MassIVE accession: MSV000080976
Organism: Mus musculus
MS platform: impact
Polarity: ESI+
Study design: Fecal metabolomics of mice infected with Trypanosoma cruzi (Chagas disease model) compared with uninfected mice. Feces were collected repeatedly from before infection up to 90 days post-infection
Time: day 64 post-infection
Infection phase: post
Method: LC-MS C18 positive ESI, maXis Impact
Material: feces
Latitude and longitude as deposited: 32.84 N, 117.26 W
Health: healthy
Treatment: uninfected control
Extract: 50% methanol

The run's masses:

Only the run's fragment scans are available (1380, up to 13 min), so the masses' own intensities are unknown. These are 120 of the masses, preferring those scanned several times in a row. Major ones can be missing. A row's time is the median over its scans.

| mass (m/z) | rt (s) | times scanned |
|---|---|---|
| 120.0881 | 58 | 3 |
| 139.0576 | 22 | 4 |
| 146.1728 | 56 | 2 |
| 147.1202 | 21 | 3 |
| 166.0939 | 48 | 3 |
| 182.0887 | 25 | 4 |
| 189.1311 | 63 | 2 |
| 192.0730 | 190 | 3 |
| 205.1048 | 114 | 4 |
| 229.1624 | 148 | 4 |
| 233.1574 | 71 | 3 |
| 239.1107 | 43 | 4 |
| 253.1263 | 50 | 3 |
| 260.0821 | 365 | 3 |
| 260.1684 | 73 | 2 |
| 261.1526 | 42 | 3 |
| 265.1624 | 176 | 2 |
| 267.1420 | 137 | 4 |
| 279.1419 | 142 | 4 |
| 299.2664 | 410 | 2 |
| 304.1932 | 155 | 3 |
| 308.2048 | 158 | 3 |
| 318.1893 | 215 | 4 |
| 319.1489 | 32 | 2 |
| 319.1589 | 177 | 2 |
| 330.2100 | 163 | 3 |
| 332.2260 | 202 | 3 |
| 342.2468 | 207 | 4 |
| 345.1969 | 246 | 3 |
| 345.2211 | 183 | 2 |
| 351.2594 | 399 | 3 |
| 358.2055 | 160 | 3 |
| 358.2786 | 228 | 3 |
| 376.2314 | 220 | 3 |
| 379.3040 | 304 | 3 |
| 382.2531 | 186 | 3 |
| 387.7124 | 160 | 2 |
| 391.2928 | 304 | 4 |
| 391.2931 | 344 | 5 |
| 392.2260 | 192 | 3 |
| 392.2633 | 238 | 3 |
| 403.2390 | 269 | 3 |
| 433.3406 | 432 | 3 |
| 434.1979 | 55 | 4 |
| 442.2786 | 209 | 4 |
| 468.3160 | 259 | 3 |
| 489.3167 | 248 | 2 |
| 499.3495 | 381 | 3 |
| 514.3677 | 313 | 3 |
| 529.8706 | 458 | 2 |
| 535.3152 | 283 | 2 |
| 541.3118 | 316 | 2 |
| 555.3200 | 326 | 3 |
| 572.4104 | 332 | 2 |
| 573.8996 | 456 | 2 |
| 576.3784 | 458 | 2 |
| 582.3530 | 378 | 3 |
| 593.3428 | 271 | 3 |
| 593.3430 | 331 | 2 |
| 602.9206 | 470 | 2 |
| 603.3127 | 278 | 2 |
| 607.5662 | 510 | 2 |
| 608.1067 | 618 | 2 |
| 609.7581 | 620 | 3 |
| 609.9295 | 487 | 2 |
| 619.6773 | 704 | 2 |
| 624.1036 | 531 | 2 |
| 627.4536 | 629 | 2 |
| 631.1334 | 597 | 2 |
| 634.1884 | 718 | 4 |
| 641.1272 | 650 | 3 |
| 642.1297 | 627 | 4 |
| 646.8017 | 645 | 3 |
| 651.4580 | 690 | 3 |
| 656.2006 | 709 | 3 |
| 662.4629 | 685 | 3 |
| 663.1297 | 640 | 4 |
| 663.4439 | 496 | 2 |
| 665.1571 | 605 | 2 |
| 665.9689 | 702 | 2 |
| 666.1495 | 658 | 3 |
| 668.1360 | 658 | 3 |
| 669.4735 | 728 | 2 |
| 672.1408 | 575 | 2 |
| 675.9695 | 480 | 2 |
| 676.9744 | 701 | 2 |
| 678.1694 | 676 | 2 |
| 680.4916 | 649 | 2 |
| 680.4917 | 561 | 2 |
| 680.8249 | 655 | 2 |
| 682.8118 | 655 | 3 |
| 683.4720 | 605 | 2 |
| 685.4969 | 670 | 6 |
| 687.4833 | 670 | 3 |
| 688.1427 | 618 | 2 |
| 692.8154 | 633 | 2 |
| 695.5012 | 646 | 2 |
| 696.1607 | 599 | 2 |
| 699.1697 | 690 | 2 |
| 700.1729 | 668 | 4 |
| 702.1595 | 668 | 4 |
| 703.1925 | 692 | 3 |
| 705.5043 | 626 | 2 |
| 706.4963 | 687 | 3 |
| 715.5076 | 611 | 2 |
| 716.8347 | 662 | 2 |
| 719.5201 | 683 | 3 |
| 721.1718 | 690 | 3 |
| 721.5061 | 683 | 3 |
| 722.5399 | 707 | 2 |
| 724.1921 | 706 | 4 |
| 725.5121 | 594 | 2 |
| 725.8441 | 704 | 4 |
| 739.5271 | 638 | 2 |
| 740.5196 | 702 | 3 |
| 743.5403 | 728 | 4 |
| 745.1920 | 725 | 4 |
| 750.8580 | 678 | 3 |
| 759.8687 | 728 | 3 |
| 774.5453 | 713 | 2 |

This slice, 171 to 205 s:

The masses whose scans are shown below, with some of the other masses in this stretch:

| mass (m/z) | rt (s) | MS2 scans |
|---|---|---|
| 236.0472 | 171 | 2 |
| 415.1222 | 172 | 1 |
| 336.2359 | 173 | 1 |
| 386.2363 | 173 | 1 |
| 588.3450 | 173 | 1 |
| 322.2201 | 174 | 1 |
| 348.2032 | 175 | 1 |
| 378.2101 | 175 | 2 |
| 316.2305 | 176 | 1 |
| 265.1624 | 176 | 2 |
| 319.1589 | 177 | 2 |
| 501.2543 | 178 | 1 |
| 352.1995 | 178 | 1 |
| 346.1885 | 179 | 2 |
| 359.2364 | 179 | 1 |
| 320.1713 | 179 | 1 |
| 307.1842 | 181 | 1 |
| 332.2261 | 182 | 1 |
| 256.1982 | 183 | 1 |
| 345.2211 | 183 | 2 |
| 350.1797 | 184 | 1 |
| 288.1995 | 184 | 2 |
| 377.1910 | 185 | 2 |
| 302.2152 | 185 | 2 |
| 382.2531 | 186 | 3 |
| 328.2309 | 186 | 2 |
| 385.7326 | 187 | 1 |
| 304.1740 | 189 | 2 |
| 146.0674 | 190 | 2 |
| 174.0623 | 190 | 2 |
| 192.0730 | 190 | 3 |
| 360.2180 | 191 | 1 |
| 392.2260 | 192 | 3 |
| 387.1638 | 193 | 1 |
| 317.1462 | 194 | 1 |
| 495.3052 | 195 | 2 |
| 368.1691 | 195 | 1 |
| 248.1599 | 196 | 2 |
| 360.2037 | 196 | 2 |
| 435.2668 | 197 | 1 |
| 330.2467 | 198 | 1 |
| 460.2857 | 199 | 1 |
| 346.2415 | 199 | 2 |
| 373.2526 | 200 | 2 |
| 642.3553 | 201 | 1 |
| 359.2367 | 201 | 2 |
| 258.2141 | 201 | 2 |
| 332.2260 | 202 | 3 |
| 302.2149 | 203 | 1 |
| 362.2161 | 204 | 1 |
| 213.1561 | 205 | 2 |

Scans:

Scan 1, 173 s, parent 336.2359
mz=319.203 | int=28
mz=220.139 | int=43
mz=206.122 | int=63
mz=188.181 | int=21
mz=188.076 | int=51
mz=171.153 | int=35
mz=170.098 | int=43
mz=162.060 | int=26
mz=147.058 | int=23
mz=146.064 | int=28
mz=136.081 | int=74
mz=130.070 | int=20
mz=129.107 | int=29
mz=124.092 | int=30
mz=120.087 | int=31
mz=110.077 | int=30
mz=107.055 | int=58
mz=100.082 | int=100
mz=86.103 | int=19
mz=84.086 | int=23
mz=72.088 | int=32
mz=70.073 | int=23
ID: Small ions: 170.098 C12H12N+.

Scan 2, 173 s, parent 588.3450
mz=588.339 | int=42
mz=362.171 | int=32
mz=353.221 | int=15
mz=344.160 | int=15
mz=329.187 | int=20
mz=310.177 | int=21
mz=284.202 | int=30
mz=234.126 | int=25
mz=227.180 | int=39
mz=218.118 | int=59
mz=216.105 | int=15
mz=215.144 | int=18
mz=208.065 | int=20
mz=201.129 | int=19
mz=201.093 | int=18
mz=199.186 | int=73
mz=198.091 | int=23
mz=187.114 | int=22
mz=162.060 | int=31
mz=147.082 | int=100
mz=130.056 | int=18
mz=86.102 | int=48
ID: No confident match or formula.

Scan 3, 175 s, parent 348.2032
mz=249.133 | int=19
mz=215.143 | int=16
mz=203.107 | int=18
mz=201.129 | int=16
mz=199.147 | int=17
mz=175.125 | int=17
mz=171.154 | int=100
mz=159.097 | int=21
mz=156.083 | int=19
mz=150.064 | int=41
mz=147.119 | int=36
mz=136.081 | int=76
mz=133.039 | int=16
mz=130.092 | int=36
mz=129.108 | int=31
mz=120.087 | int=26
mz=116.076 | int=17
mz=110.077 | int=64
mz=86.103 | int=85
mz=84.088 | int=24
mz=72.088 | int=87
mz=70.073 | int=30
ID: Small ions: 156.083 C11H10N+, 147.119 C11H15+.

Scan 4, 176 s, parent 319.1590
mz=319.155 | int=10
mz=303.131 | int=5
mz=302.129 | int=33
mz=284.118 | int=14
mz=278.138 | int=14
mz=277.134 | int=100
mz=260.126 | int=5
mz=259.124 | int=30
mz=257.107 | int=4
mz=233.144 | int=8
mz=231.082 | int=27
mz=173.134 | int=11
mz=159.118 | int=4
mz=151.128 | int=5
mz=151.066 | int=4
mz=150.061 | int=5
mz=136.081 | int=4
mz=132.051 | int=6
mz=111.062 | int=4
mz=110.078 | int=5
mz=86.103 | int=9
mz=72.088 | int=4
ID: Small ions: 173.134 C13H17+. Candidate ion formulas, none certain: C19H19N4O+, score 0.12.

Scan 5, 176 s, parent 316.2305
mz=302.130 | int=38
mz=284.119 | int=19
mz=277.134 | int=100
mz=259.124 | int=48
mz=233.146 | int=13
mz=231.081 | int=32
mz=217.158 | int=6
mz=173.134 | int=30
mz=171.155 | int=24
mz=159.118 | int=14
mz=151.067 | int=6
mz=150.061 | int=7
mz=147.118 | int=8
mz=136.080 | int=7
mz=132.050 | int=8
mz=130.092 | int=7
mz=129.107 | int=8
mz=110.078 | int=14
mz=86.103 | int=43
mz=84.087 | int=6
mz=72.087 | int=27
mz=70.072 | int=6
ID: Small ions: 173.134 C13H17+, 159.118 C12H15+, 147.118 C11H15+.

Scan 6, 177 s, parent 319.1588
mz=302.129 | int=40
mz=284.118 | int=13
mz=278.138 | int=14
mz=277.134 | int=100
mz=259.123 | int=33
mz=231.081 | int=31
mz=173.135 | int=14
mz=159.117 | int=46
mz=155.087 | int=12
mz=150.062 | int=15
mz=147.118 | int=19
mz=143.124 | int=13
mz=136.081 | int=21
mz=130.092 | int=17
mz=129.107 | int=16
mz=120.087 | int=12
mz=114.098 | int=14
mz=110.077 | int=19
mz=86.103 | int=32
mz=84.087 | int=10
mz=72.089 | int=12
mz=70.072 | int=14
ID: Losses from the precursor: C6H8O6 to 143.124. Small ions: 155.087 C12H11+, 147.118 C11H15+. Candidate ion formulas, none certain: C19H19N4O+, score 0.10.

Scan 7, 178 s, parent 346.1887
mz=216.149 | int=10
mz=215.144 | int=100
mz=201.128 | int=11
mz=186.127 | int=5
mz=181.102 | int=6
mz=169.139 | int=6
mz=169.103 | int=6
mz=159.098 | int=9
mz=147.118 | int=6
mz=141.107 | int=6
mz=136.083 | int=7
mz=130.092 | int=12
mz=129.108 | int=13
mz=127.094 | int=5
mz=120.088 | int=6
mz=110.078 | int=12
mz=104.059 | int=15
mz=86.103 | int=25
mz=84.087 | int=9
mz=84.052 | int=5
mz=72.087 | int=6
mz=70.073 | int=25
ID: Small ions: 169.103 C13H13+, 147.118 C11H15+.

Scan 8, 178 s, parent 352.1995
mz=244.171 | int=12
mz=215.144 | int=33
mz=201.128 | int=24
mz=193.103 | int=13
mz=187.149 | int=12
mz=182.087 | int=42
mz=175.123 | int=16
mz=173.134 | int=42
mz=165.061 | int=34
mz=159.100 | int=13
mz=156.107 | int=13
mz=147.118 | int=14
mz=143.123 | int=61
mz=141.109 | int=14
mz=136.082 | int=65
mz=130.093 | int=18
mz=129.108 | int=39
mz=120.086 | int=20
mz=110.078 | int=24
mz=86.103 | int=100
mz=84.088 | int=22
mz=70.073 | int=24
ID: Small ions: 173.134 C13H17+, 147.118 C11H15+.

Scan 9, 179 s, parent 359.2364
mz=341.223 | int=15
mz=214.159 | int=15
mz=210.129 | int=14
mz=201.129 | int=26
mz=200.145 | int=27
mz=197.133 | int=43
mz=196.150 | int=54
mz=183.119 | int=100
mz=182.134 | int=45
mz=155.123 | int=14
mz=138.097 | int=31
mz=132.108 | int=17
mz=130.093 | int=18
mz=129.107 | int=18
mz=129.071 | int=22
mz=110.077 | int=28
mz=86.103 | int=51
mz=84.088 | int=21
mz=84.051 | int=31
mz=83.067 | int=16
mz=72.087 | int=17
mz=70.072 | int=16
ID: Small ions: 129.071 C10H9+.

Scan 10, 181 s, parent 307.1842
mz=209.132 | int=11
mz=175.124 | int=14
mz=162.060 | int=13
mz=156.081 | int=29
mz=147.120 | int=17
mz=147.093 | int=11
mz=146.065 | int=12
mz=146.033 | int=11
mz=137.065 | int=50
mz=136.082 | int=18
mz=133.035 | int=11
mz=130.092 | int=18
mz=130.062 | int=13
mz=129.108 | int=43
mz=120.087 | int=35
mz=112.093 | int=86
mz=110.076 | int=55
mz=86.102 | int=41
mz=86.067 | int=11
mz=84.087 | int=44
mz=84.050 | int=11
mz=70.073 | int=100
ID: Unassigned.

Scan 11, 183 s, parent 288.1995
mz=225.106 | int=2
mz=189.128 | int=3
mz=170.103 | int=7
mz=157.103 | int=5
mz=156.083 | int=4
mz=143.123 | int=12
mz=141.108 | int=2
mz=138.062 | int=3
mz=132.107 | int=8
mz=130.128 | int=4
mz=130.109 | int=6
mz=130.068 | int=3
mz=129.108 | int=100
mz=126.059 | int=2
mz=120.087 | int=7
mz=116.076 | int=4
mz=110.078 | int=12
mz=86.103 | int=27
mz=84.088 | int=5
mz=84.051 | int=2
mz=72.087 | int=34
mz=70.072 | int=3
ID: Small ions: 157.103 C12H13+.

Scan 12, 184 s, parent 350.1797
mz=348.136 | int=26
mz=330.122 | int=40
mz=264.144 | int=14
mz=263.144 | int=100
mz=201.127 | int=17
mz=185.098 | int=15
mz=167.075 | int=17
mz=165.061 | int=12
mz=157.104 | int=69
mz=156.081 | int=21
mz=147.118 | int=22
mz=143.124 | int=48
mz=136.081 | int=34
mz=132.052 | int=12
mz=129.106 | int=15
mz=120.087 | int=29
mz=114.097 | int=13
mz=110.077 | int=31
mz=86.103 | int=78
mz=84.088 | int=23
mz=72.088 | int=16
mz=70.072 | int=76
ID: Tentative composition C14H28N3O5S+. A better scan would help confirm this.

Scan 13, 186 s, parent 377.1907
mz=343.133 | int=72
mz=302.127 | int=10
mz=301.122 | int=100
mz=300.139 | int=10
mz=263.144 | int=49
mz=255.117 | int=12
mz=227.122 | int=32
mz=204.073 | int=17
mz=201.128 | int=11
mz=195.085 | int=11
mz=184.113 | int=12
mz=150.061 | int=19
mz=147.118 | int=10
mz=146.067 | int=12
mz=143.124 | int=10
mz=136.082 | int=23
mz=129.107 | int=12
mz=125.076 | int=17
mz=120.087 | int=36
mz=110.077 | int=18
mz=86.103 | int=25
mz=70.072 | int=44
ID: Small ions: 147.118 C11H15+.

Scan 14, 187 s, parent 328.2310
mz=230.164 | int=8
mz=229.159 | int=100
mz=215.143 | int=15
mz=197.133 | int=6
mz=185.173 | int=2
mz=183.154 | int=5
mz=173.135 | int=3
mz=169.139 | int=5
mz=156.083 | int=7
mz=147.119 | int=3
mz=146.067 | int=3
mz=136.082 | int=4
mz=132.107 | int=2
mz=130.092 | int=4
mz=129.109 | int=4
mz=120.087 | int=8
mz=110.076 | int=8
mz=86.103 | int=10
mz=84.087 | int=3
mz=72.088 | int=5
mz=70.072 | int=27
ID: Small ions: 156.083 C11H10N+. Candidate ion formulas, none certain: C21H30NO2+, score 0.18.

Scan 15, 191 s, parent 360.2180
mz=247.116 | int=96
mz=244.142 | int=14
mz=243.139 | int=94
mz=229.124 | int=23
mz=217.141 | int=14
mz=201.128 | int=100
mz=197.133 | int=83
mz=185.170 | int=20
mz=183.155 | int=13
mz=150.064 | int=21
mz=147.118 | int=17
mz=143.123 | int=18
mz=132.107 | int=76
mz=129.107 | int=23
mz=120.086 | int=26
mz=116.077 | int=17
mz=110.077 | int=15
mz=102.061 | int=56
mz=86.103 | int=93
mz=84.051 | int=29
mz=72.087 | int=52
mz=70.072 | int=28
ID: Ion C16H30N3O6+, likely [M+H]+ of C16H29N3O6; structure open.

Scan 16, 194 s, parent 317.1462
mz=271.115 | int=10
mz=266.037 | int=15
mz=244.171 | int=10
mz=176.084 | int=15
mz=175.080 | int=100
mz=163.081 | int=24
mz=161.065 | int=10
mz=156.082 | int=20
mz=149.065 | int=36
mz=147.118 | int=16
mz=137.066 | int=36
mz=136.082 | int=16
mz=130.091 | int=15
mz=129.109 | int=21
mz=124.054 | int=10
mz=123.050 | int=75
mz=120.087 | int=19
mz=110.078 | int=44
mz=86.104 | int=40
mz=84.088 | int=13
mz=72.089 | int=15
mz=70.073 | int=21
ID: Tentative composition C15H22N2NaO4+. Another ion of the same compound would help confirm this. Much of the strong signal is not assigned to this ion.

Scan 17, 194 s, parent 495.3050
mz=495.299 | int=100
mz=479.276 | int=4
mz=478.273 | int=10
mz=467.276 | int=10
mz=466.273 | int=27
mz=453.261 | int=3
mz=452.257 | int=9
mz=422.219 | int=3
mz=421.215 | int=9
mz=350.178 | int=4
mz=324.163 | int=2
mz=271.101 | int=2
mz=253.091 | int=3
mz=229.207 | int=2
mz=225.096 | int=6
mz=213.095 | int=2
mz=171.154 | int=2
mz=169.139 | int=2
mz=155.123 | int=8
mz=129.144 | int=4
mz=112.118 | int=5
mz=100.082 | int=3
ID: Ion C28H39N4O4+, likely [M+H]+ of C28H38N4O4; structure open. Likely class: Macrolactams.
Possible structures for C28H38N4O4 [M+H]+ (probability): 0.17 O=C1CC2NCCCNCCCCN(CCCN1)C(=O)CCc1ccc(O)c(c1)Oc1ccc2cc1 (in silico); 0.83 something else
Peaks: m/z 324.163 C20H22NO3+; m/z 350.178 C22H24NO3+; m/z 421.215 C25H29N2O4+; m/z 452.257 C26H34N3O4+; m/z 466.273 C27H36N3O4+; m/z 478.273 C28H36N3O4+; m/z 495.299 C28H39N4O4+ (precursor)

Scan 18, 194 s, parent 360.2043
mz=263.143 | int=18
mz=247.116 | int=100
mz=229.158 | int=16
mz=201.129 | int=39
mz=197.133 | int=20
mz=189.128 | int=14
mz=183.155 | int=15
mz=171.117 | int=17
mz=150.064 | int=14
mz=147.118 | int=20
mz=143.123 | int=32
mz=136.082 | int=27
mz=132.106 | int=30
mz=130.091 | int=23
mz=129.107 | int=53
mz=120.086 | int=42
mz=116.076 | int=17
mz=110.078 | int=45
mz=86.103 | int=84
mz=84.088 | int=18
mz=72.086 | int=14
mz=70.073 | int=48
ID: Small ions: 147.118 C11H15+.

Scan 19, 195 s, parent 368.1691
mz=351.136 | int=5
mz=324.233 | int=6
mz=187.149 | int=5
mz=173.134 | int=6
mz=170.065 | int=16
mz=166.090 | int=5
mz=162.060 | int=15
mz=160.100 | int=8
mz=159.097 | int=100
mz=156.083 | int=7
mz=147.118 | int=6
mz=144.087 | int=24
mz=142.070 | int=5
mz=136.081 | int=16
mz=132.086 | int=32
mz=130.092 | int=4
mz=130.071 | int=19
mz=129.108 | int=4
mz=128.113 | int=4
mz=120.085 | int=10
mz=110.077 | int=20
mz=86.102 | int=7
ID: Small ions: 173.134 C13H17+, 156.083 C11H10N+, 147.118 C11H15+.

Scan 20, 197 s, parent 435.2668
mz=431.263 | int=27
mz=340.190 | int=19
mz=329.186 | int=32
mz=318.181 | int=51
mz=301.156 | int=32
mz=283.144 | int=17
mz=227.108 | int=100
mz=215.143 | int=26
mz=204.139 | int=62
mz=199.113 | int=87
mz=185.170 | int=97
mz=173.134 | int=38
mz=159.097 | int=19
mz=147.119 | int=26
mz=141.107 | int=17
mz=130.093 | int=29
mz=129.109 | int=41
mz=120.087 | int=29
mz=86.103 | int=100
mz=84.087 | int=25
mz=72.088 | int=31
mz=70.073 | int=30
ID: Small ions: 173.134 C13H17+, 147.119 C11H15+.

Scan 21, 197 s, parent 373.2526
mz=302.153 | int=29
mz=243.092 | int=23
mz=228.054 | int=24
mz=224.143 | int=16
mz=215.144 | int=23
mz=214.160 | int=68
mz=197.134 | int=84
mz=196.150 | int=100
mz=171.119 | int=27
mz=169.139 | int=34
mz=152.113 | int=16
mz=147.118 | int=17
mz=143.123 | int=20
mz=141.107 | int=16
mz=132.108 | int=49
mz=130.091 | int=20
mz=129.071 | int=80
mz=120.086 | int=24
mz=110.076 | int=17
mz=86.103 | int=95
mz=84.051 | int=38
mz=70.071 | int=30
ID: Small ions: 147.118 C11H15+, 129.071 C10H9+.

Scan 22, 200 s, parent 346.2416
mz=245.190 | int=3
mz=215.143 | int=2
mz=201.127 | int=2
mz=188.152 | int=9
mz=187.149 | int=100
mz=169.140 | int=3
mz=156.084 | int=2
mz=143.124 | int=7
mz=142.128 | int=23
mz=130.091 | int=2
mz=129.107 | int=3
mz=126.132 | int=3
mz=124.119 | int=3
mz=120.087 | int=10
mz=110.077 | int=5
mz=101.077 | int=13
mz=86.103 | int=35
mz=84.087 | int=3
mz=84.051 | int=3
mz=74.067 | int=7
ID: Tentative composition C21H32NO3+. A better scan would help confirm this.
Peaks: m/z 187.149 C14H19+

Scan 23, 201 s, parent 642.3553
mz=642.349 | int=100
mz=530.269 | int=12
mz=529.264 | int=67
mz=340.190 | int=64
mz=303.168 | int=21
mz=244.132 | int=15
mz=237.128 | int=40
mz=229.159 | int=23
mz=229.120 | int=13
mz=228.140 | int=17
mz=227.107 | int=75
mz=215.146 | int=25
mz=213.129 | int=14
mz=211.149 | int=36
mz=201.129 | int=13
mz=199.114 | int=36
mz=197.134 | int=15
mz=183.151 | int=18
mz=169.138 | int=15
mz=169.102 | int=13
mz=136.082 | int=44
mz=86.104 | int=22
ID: Small ions: 169.102 C13H13+.

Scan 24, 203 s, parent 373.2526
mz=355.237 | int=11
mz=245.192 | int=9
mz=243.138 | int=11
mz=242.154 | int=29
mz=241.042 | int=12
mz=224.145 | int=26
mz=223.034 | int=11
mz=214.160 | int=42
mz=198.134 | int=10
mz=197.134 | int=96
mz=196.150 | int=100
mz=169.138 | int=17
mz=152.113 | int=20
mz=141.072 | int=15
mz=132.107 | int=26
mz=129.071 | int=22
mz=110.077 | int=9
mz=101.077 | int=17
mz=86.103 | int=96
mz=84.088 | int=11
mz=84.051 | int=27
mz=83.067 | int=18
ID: Small ions: 141.072 C11H9+, 129.071 C10H9+.

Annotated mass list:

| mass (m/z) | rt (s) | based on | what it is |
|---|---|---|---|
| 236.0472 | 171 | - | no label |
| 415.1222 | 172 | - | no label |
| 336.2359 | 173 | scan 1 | no label |
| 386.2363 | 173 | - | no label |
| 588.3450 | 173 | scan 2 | no label |
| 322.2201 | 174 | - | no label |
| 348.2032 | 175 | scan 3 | no label |
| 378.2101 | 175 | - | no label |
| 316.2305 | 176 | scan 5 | no label |
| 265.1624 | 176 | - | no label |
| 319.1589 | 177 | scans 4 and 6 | no label |
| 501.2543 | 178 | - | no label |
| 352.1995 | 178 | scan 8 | no label |
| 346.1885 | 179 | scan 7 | no label |
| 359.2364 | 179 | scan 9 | no label |
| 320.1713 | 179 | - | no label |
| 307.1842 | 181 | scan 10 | no label |
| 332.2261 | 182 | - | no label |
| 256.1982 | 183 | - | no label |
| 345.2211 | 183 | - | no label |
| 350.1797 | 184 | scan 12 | tentatively C14H28N3O5S+ |
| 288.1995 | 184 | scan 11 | no label |
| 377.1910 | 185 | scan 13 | no label |
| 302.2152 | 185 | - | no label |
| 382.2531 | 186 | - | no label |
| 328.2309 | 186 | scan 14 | no label |
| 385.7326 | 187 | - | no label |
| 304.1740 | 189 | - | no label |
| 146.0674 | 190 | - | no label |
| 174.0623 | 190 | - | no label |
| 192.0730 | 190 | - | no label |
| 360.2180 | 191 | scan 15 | probably C16H29N3O6 [M+H]+ |
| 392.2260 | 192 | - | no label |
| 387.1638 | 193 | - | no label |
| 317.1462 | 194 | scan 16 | tentatively C15H22N2NaO4+ (the spectrum may be mixed) |
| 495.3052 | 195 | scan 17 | probably C28H38N4O4 [M+H]+ |
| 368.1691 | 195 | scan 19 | no label |
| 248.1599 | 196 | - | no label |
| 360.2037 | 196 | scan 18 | no label |
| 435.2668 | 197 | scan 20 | no label |
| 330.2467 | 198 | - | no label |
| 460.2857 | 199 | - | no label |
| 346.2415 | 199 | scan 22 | tentatively C21H32NO3+ |
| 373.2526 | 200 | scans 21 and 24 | no label |
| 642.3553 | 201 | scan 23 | no label |
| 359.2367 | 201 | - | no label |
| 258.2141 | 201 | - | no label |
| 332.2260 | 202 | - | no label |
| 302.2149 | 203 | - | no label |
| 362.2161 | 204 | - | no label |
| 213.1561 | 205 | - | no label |